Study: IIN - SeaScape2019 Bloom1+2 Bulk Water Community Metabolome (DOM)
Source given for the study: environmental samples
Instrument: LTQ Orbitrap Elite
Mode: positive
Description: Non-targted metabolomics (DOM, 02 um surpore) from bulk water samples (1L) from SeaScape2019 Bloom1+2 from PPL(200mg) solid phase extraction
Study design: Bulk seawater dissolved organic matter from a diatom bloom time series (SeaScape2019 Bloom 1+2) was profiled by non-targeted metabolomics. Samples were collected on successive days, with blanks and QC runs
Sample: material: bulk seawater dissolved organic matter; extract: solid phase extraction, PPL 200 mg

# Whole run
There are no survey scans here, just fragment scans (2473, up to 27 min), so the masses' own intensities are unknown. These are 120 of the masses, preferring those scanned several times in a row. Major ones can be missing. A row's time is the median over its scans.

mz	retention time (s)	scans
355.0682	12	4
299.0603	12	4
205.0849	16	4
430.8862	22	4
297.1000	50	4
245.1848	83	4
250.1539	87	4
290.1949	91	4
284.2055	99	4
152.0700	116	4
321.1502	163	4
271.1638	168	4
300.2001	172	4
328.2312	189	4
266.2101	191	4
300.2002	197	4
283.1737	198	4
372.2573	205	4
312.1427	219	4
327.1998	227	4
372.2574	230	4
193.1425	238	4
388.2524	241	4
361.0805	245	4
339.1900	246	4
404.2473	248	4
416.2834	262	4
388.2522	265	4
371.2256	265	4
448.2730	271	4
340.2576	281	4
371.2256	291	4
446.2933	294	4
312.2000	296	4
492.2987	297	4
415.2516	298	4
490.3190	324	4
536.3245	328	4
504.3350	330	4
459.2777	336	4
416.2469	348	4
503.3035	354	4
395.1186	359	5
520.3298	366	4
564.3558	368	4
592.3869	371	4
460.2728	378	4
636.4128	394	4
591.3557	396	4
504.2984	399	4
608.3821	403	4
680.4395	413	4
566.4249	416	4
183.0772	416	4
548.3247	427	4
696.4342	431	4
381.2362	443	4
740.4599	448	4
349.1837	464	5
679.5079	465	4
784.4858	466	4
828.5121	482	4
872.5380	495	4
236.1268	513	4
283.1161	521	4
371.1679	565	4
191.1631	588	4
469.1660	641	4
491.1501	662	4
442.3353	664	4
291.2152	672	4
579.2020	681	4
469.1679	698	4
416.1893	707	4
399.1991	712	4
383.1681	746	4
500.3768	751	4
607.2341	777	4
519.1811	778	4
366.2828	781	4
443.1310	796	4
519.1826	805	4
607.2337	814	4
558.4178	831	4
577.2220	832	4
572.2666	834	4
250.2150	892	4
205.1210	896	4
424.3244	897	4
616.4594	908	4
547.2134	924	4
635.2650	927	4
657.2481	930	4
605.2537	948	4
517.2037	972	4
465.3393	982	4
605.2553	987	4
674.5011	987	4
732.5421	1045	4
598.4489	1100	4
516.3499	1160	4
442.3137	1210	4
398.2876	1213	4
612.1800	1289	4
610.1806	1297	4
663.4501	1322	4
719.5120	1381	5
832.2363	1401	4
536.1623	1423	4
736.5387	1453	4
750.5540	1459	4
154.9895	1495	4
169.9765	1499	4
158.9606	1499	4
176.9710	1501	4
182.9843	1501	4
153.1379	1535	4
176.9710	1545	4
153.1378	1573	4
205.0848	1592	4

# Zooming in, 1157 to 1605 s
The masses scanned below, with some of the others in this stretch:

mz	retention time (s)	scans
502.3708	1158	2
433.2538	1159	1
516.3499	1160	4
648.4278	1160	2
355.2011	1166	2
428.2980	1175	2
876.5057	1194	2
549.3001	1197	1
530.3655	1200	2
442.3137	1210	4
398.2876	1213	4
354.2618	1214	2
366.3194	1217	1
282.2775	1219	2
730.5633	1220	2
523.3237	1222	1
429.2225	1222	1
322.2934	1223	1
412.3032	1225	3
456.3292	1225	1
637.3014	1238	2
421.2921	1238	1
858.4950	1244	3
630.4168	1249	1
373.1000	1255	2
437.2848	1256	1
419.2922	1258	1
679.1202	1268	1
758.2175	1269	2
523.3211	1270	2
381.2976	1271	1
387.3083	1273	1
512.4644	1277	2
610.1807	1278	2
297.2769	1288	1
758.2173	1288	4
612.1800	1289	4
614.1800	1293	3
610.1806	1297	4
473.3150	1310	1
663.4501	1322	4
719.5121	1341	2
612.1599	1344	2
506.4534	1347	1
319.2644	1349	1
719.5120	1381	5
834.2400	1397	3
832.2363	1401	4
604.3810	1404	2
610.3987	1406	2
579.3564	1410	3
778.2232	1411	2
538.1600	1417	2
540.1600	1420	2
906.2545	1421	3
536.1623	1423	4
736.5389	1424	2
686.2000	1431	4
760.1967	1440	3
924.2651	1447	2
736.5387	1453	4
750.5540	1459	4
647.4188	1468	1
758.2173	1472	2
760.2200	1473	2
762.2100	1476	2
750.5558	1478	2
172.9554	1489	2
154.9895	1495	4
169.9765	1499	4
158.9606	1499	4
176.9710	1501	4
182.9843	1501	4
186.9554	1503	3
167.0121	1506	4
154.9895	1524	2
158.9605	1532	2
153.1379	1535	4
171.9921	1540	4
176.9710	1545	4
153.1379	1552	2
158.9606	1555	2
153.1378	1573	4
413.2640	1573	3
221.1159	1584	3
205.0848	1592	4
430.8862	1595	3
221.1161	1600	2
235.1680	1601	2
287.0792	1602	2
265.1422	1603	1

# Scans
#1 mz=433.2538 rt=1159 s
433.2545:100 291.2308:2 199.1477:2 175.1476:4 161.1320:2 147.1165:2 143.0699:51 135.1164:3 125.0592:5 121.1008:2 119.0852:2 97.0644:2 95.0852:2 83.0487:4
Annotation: Tentative composition C23H38NaO6+. Another ion of the same compound would help confirm this.
Annotated peaks: m/z 433.2545 C23H38NaO6+ precursor | m/z 175.1476 C13H19+ | m/z 143.0699 C7H11O3+ | m/z 135.1164 C10H15+ | m/z 125.0592 C7H9O2+ | m/z 121.1008 C9H13+ | m/z 95.0852 C7H11+ | m/z 83.0487 C5H7O+

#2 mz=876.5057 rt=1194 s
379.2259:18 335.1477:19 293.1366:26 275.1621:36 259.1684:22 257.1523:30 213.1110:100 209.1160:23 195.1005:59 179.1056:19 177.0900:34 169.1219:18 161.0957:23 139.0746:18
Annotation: Likely pectenotoxin 2, CC1=CC(C)CC2(C)CCC(O2)C23CCC(C)(CC(O2)C2OC(C)(CC2=O)C(O)C2CCC4(CCCC(O4)C(C)C(=O)OC4CC(C5(O)OCCC(C)C5O)OC4C=C1)O2)O3 or a close isomer (C47H70O14, [M+NH4]+).
Annotated peaks: m/z 379.2259 C25H31O3+ | m/z 335.1477 C18H23O6+ | m/z 293.1366 C16H21O5+ | m/z 259.1684 C17H23O2+ | m/z 257.1523 C17H21O2+ | m/z 213.1110 C11H17O4+ | m/z 209.1160 C12H17O3+ | m/z 195.1005 C11H15O3+ | m/z 179.1056 C11H15O2+ | m/z 177.0900 C11H13O2+ | m/z 169.1219 C10H17O2+ | m/z 161.0957 C11H13O+ | m/z 139.0746 C8H11O2+
Candidates for C47H70O14 [M+NH4]+, with the chance of each: pectenotoxin 2, CC1=CC(C)CC2(C)CCC(O2)C23CCC(C)(CC(O2)C2OC(C)(CC2=O)C(O)C2CCC4(CCCC(O4)C(C)C(=O)OC4CC(C5(O)OCCC(C)C5O)OC4C=C1)O2)O3 (0.23) | CC1=CC(C)CC2(C)CCC(O2)C23CCC(C)(CC(O2)C2OC(C)(CC2=O)C2OC4(CCCC(O4)C(C)C(=O)OC4CC(C5(O)OCCC(C)C5O)OC4C=C1)CCC2O)O3 (0.10) | none of these (0.67)

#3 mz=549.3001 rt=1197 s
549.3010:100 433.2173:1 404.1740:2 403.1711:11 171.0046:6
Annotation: Likely formula C28H46O9 ([M+Na]+, ion C28H46NaO9+).
Annotated peaks: m/z 549.3010 C28H46NaO9+ precursor | m/z 433.2173 C22H34NaO7+ loss of C6H12O2 | m/z 403.1711 C20H28NaO7+ loss of C8H18O2

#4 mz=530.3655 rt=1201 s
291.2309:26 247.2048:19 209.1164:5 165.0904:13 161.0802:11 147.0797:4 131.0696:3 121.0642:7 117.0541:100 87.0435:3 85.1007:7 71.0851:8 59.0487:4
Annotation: [M+NH4]+ of C28H48O8; a weak lead is CCCCCCCCCc1ccc(OCCOCCOCCOCCOCCOCC(=O)OC)cc1 or something close to it.
Annotated peaks: m/z 291.2309 C19H31O2+ | m/z 247.2048 C17H27O+ | m/z 209.1164 C12H17O3+ | m/z 165.0904 C10H13O2+ | m/z 161.0802 C7H13O4+ | m/z 121.0642 C8H9O+ | m/z 117.0541 C5H9O3+ | m/z 85.1007 C6H13+ | m/z 71.0851 C5H11+
Candidates for C28H48O8 [M+NH4]+, with the chance of each: CCCCCCCCCc1ccc(OCCOCCOCCOCCOCCOCC(=O)OC)cc1 (0.27) | CCCCCCC(C)(C)c1ccc(OCCOCCOCCOCCOCCOCC(=O)OC)cc1 (in silico) (0.09) | none of these (0.64)

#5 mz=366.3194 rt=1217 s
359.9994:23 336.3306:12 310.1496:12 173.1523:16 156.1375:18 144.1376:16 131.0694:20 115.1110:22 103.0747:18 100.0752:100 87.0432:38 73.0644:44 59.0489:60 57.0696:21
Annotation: Tentative composition C19H44NO5+.
Annotated peaks: m/z 173.1523 C10H21O2+ | m/z 156.1375 C9H18NO+ | m/z 144.1376 C8H18NO+ | m/z 131.0694 C6H11O3+ | m/z 115.1110 C7H15O+ | m/z 103.0747 C5H11O2+ | m/z 100.0752 C5H10NO+ | m/z 87.0432 C4H7O2+ | m/z 73.0644 C4H9O+ | m/z 59.0489 C3H7O+ | m/z 57.0696 C4H9+

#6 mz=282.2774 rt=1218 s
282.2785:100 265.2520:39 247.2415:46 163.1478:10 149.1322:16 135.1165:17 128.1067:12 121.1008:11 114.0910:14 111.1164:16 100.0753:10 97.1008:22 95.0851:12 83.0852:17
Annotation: Tentatively the lipid FA 18:1 amide (C18H35NO, [M+H]+).
Annotated peaks: m/z 282.2785 C18H36NO+ precursor | m/z 265.2520 C18H33O+ loss of NH3 | m/z 247.2415 C18H31+ loss of H2O + NH3 | m/z 149.1322 C11H17+ | m/z 135.1165 C10H15+ | m/z 128.1067 C7H14NO+ loss of C11H22 | m/z 121.1008 C9H13+ | m/z 114.0910 C6H12NO+ loss of C12H24 | m/z 111.1164 C8H15+ loss of C10H21NO | m/z 100.0753 C5H10NO+ loss of C13H26 | m/z 97.1008 C7H13+ loss of C11H23NO | m/z 95.0851 C7H11+ loss of C11H25NO | m/z 83.0852 C6H11+ loss of C12H25NO

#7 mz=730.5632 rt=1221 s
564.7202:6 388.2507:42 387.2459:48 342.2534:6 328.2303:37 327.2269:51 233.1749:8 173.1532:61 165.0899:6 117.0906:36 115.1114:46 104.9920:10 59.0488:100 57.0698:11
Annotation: Likely formula C37H76O12 ([M+NH4]+, ion C37H80NO12+).
Annotated peaks: m/z 233.1749 C12H25O4+ | m/z 173.1532 C10H21O2+ | m/z 165.0899 C10H13O2+ | m/z 117.0906 C6H13O2+ | m/z 115.1114 C7H15O+ | m/z 59.0488 C3H7O+ | m/z 57.0698 C4H9+
Candidates for C37H76O12 [M+NH4]+, with the chance of each: CCCCOCC(C)OCC(C)OCC(C)OCC(C)OCC(C)OCC(C)OCC(C)OCC(C)OCC(C)OCC(C)OCC(C)O (0.18) | CCCCOC(C)COC(C)COC(C)COC(C)COC(C)COC(C)COC(C)COC(C)COC(C)COC(C)COC(C)CO (0.07) | none of these (0.75)

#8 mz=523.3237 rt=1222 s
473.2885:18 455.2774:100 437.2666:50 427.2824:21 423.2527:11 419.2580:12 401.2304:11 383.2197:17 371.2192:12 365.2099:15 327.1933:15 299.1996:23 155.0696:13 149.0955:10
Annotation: Likely formula C29H46O8 ([M+H]+, ion C29H47O8+).
Annotated peaks: m/z 473.2885 C28H41O6+ | m/z 455.2774 C28H39O5+ | m/z 437.2666 C28H37O4+ | m/z 427.2824 C27H39O4+ | m/z 423.2527 C27H35O4+ | m/z 419.2580 C28H35O3+ | m/z 299.1996 C20H27O2+ | m/z 155.0696 C8H11O3+ | m/z 149.0955 C10H13O+

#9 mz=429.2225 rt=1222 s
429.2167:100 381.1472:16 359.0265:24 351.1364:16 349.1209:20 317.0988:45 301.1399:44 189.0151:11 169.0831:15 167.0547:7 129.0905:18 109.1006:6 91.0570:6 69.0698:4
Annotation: Reads as metal adduct ion.

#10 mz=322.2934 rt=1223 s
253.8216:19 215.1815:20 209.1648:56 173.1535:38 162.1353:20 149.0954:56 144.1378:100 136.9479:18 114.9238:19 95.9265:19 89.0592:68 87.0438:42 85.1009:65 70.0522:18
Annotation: Fragments with one fitting formula: 89.0592 C4H9O2+, 87.0438 C4H7O2+, 85.1009 C6H13+. Possible markers: 89.0592 (polyethylene glycol unit). No formula scored well. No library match.

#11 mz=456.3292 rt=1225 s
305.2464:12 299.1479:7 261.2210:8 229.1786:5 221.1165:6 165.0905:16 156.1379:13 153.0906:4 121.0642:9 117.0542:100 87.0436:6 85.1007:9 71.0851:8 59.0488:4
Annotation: Likely formula C25H42O6 ([M+NH4]+, ion C25H46NO6+).
Annotated peaks: m/z 305.2464 C20H33O2+ loss of C5H13NO4 | m/z 299.1479 C15H23O6+ loss of C10H23N | m/z 261.2210 C18H29O+ loss of C7H17NO5 | m/z 229.1786 C13H25O3+ | m/z 221.1165 C13H17O3+ | m/z 165.0905 C10H13O2+ | m/z 156.1379 C9H18NO+ | m/z 121.0642 C8H9O+ | m/z 117.0542 C5H9O3+ | m/z 87.0436 C4H7O2+ | m/z 85.1007 C6H13+ | m/z 71.0851 C5H11+

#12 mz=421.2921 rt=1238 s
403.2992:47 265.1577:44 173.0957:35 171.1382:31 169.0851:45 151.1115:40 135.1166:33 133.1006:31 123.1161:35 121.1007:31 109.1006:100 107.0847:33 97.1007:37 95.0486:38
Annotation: The ion is C25H41O5+. This scan alone may not settle the call.
Annotated peaks: m/z 173.0957 C12H13O+ | m/z 171.1382 C10H19O2+ | m/z 169.0851 C9H13O3+ | m/z 151.1115 C10H15O+ | m/z 135.1166 C10H15+ | m/z 133.1006 C10H13+ | m/z 123.1161 C9H15+ | m/z 121.1007 C9H13+ | m/z 109.1006 C8H13+ | m/z 107.0847 C8H11+ | m/z 97.1007 C7H13+ | m/z 95.0486 C6H7O+

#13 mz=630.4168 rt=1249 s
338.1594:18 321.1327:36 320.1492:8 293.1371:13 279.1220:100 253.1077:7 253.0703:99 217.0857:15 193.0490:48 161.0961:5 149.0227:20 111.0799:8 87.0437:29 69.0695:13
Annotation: Fragments with one fitting formula: 111.0799 C7H11O+, 87.0437 C4H7O2+, 69.0695 C5H9+. No formula scored well. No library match.

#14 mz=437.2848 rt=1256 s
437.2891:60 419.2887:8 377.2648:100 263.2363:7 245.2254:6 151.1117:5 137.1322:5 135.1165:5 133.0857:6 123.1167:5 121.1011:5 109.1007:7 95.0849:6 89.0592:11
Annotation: Neutral losses: C2H4O2 to 377.2648. Fragments with one fitting formula: 151.1117 C10H15O+, 133.0857 C6H13O3+, 121.1011 C9H13+, 109.1007 C8H13+, 95.0849 C7H11+, 89.0592 C4H9O2+. Ranked ion formulas (unconfirmed): C23H42NaO6+, score 0.12. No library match.

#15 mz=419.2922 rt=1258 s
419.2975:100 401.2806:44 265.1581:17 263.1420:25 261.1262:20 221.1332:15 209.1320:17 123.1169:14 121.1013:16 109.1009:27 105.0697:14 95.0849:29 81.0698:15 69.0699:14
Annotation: Fragments with one fitting formula: 123.1169 C9H15+, 121.1013 C9H13+, 109.1009 C8H13+, 105.0697 C8H9+, 95.0849 C7H11+, 81.0698 C6H9+, 69.0699 C5H9+. No formula scored well. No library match.

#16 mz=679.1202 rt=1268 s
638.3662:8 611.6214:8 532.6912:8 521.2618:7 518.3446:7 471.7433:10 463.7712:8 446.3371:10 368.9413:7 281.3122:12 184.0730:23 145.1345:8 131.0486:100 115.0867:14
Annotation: Fragments with one fitting formula: 115.0867 C5H11N2O+. No formula scored well. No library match.

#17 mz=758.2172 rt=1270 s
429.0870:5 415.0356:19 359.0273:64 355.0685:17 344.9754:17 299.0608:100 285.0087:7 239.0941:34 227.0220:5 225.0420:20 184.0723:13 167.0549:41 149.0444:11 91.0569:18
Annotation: Reads as siloxane background ion.

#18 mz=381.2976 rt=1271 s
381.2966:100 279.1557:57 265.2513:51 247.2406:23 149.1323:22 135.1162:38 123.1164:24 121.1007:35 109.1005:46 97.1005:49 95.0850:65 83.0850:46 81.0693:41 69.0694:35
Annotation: Tentative composition C23H41O4+.
Annotated peaks: m/z 381.2966 C23H41O4+ precursor | m/z 265.2513 C18H33O+ loss of C5H8O3 | m/z 247.2406 C18H31+ loss of C5H10O4 | m/z 149.1323 C11H17+ | m/z 135.1162 C10H15+ | m/z 123.1164 C9H15+ | m/z 121.1007 C9H13+ | m/z 109.1005 C8H13+ | m/z 97.1005 C7H13+ | m/z 95.0850 C7H11+ | m/z 83.0850 C6H11+ | m/z 81.0693 C6H9+ | m/z 69.0694 C5H9+

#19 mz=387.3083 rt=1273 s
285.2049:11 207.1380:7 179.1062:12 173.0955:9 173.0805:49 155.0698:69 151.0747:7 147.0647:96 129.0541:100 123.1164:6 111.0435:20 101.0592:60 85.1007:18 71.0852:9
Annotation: Tentative composition C22H43O5+.
Annotated peaks: m/z 285.2049 C16H29O4+ loss of C6H14O | m/z 207.1380 C13H19O2+ | m/z 179.1062 C11H15O2+ | m/z 173.0955 C12H13O+ | m/z 173.0805 C8H13O4+ | m/z 155.0698 C8H11O3+ | m/z 151.0747 C9H11O2+ | m/z 147.0647 C6H11O4+ | m/z 129.0541 C6H9O3+ | m/z 123.1164 C9H15+ | m/z 111.0435 C6H7O2+ | m/z 101.0592 C5H9O2+ | m/z 85.1007 C6H13+ | m/z 71.0852 C5H11+

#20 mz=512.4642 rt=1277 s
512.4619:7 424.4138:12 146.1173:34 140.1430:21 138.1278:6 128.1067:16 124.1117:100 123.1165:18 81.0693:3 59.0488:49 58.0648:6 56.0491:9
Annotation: Tentative composition C31H62NO4+.
Annotated peaks: m/z 512.4619 C31H62NO4+ precursor | m/z 424.4138 C27H54NO2+ loss of C4H8O2 | m/z 146.1173 C7H16NO2+ | m/z 140.1430 C9H18N+ | m/z 138.1278 C9H16N+ | m/z 128.1067 C7H14NO+ | m/z 124.1117 C8H14N+ | m/z 123.1165 C9H15+ | m/z 59.0488 C3H7O+ | m/z 58.0648 C3H8N+ | m/z 56.0491 C3H6N+

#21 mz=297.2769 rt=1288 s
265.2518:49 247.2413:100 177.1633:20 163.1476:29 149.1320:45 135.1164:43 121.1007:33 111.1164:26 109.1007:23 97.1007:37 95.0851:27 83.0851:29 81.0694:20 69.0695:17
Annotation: Likely formula C19H36O2 ([M+H]+, ion C19H37O2+).
Annotated peaks: m/z 265.2518 C18H33O+ loss of CH4O | m/z 247.2413 C18H31+ | m/z 163.1476 C12H19+ | m/z 149.1320 C11H17+ | m/z 135.1164 C10H15+ | m/z 121.1007 C9H13+ | m/z 111.1164 C8H15+ loss of C11H22O2 | m/z 109.1007 C8H13+ loss of C11H24O2 | m/z 97.1007 C7H13+ | m/z 95.0851 C7H11+ | m/z 83.0851 C6H11+ | m/z 81.0694 C6H9+ | m/z 69.0695 C5H9+

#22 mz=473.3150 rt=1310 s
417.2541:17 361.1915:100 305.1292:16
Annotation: Tentative composition C29H46O3P+.
Annotated peaks: m/z 417.2541 C25H38O3P+ loss of C4H8 | m/z 361.1915 C21H30O3P+ loss of C8H16 | m/z 305.1292 C17H22O3P+ loss of C12H24

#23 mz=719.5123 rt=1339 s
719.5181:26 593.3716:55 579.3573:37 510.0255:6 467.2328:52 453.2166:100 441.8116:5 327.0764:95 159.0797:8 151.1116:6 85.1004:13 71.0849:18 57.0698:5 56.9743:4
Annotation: Likely formula C46H71O4P ([M+H]+, ion C46H72O4P+).
Annotated peaks: m/z 719.5181 C46H72O4P+ precursor | m/z 593.3716 C37H54O4P+ loss of C9H18 | m/z 579.3573 C36H52O4P+ loss of C10H20 | m/z 467.2328 C28H36O4P+ | m/z 453.2166 C27H34O4P+ | m/z 327.0764 C18H16O4P+ | m/z 159.0797 C11H11O+ | m/z 151.1116 C10H15O+ | m/z 85.1004 C6H13+ | m/z 71.0849 C5H11+ | m/z 57.0698 C4H9+

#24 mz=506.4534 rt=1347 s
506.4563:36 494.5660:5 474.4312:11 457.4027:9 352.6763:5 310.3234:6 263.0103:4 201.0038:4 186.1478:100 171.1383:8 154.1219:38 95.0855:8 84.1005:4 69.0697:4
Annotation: Likely formula C32H59NO3 ([M+H]+, ion C32H60NO3+).
Annotated peaks: m/z 506.4563 C32H60NO3+ precursor | m/z 457.4027 C31H53O2+ | m/z 186.1478 C10H20NO2+ | m/z 171.1383 C10H19O2+ | m/z 154.1219 C9H16NO+ | m/z 95.0855 C7H11+ | m/z 69.0697 C5H9+
Candidates for C32H59NO3 [M+H]+, with the chance of each: CCCCCCCCC=CCCCCCCCCCCCC(=O)NCC1(CC(=O)OC)CCCCC1 (in silico) (0.20) | none of these (0.80)

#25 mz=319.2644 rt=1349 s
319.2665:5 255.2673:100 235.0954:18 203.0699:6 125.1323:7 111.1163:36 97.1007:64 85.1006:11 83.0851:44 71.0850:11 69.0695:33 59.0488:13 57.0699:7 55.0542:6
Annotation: Fragments with one fitting formula: 125.1323 C9H17+, 111.1163 C8H15+, 97.1007 C7H13+, 85.1006 C6H13+, 83.0851 C6H11+, 71.0850 C5H11+, 69.0695 C5H9+, 59.0488 C3H7O+, 57.0699 C4H9+, 55.0542 C4H7+. Ranked ion formulas (unconfirmed): C18H39O2S+, score 0.25. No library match.

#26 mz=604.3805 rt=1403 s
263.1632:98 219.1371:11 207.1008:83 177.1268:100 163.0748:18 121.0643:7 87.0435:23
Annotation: Likely Cc1cc(CCC(=O)OCCOCCOCCOC(=O)CCc2cc(C)c(O)c(C(C)(C)C)c2)cc(C(C)(C)C)c1O (C34H50O8, [M+NH4]+).
Annotated peaks: m/z 263.1632 C16H23O3+ | m/z 219.1371 C14H19O2+ | m/z 207.1008 C12H15O3+ | m/z 177.1268 C12H17O+ | m/z 163.0748 C10H11O2+ | m/z 121.0643 C8H9O+ | m/z 87.0435 C4H7O2+
Candidates for C34H50O8 [M+NH4]+, with the chance of each: Cc1cc(CCC(=O)OCCOCCOCCOC(=O)CCc2cc(C)c(O)c(C(C)(C)C)c2)cc(C(C)(C)C)c1O (0.85) | none of these (0.15)

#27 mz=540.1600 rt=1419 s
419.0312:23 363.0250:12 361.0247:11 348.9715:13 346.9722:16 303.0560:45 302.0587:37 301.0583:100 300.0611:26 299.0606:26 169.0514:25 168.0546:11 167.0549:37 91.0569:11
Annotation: Fragments with one fitting formula: 168.0546 C10H6N3+. No formula scored well. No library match.

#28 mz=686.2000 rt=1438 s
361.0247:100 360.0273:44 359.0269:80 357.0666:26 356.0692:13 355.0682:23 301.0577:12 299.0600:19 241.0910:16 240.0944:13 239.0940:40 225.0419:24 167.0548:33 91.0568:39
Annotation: No formula scored well. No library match.

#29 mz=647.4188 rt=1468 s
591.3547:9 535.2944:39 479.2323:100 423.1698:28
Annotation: Ranked ion formulas (unconfirmed): C30H63O14+, score 0.33. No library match.

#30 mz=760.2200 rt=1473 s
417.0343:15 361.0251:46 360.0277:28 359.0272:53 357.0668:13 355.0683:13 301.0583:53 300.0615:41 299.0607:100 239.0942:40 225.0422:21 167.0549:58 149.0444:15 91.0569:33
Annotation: Reads as siloxane background ion.

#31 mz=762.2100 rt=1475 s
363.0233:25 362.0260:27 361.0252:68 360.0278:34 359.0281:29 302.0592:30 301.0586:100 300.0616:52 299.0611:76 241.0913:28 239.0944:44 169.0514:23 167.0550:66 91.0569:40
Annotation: No formula scored well. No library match.

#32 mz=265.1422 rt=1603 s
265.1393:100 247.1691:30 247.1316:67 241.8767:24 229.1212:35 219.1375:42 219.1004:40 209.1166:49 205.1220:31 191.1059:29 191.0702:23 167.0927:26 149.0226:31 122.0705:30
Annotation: Likely formula C15H20O4 ([M+H]+, ion C15H21O4+).
Annotated peaks: m/z 247.1316 C15H19O3+ loss of H2O | m/z 229.1212 C15H17O2+ loss of 2 H2O | m/z 219.1375 C14H19O2+ loss of CH2O2 | m/z 219.1004 C13H15O3+ loss of C2H6O | m/z 209.1166 C12H17O3+ loss of C3H4O | m/z 205.1220 C13H17O2+ loss of C2H4O2 | m/z 191.1059 C12H15O2+ loss of C3H6O2 | m/z 191.0702 C11H11O3+ loss of C4H10O | m/z 149.0226 C8H5O3+ loss of C7H16O

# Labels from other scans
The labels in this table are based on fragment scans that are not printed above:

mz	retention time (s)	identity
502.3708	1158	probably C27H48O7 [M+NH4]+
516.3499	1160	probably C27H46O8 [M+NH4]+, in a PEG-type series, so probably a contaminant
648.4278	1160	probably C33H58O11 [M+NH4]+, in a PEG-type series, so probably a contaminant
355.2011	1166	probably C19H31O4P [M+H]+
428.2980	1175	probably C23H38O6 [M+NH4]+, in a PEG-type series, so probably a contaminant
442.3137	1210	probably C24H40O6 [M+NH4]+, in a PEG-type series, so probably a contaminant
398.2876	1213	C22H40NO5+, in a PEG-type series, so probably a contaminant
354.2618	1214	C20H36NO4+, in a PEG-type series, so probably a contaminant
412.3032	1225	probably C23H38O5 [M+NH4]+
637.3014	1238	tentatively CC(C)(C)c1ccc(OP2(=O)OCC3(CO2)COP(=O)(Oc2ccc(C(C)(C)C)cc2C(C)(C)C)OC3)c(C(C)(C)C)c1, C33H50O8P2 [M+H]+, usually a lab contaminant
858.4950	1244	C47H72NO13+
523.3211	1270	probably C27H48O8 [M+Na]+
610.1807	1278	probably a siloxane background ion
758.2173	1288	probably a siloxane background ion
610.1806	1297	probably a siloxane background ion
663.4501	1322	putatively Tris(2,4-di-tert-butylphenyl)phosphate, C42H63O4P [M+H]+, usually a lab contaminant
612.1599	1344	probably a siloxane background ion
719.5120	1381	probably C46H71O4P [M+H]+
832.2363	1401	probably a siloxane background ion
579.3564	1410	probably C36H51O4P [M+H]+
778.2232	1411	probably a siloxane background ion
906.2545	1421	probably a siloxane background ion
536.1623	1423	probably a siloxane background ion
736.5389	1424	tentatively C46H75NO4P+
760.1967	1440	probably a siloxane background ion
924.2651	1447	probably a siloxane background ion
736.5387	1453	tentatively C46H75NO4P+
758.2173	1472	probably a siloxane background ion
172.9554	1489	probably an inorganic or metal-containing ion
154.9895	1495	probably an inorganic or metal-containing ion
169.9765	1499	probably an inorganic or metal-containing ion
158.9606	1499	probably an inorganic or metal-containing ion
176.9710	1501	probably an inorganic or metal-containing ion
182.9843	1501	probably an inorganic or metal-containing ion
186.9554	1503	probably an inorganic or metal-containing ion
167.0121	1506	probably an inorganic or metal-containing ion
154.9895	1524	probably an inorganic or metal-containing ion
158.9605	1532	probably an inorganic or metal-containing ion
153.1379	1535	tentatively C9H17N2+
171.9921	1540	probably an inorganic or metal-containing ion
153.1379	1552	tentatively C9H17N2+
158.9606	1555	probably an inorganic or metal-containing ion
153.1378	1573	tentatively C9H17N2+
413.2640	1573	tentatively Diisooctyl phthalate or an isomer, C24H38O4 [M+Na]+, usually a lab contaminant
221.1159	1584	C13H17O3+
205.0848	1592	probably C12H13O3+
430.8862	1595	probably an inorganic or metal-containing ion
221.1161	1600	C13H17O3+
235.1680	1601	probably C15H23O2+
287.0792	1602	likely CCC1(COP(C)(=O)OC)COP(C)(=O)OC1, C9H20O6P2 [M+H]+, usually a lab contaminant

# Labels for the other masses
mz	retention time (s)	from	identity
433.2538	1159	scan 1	tentatively C23H38NaO6+
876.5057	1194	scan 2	likely pectenotoxin 2 or an isomer, C47H70O14 [M+NH4]+
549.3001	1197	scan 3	probably C28H46O9 [M+Na]+
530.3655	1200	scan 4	tentatively CCCCCCCCCc1ccc(OCCOCCOCCOCCOCCOCC(=O)OC)cc1 or an isomer, C28H48O8 [M+NH4]+, usually a lab contaminant
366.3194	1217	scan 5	tentatively C19H44NO5+
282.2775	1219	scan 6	tentatively FA 18:1 amide, C18H35NO [M+H]+, usually a lab contaminant
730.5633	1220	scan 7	probably C37H76O12 [M+NH4]+
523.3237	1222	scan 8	probably C29H46O8 [M+H]+
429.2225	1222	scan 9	probably a metal adduct ion
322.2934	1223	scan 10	no label
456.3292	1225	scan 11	probably C25H42O6 [M+NH4]+
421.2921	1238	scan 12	probably C25H41O5+
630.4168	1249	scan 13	no label
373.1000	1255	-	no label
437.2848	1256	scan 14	no label
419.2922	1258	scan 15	no label
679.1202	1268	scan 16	no label
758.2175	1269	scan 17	probably a siloxane background ion
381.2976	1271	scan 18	tentatively C23H41O4+
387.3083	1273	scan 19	tentatively C22H43O5+
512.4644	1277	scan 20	tentatively C31H62NO4+
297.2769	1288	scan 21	probably C19H36O2 [M+H]+
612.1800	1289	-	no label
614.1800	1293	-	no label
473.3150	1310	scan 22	tentatively C29H46O3P+
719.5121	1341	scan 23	probably C46H71O4P [M+H]+
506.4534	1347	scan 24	probably C32H59NO3 [M+H]+
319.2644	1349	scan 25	no label
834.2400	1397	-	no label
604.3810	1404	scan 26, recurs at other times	likely Cc1cc(CCC(=O)OCCOCCOCCOC(=O)CCc2cc(C)c(O)c(C(C)(C)C)c2)cc(C(C)(C)C)c1O, C34H50O8 [M+NH4]+, usually a lab contaminant (perhaps background, or a peak's tail)
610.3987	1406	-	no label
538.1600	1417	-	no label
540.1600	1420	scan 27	no label
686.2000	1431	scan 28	no label
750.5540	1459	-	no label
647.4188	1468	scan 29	no label
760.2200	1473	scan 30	probably a siloxane background ion
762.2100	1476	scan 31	no label
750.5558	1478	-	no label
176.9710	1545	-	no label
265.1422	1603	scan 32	probably C15H20O4 [M+H]+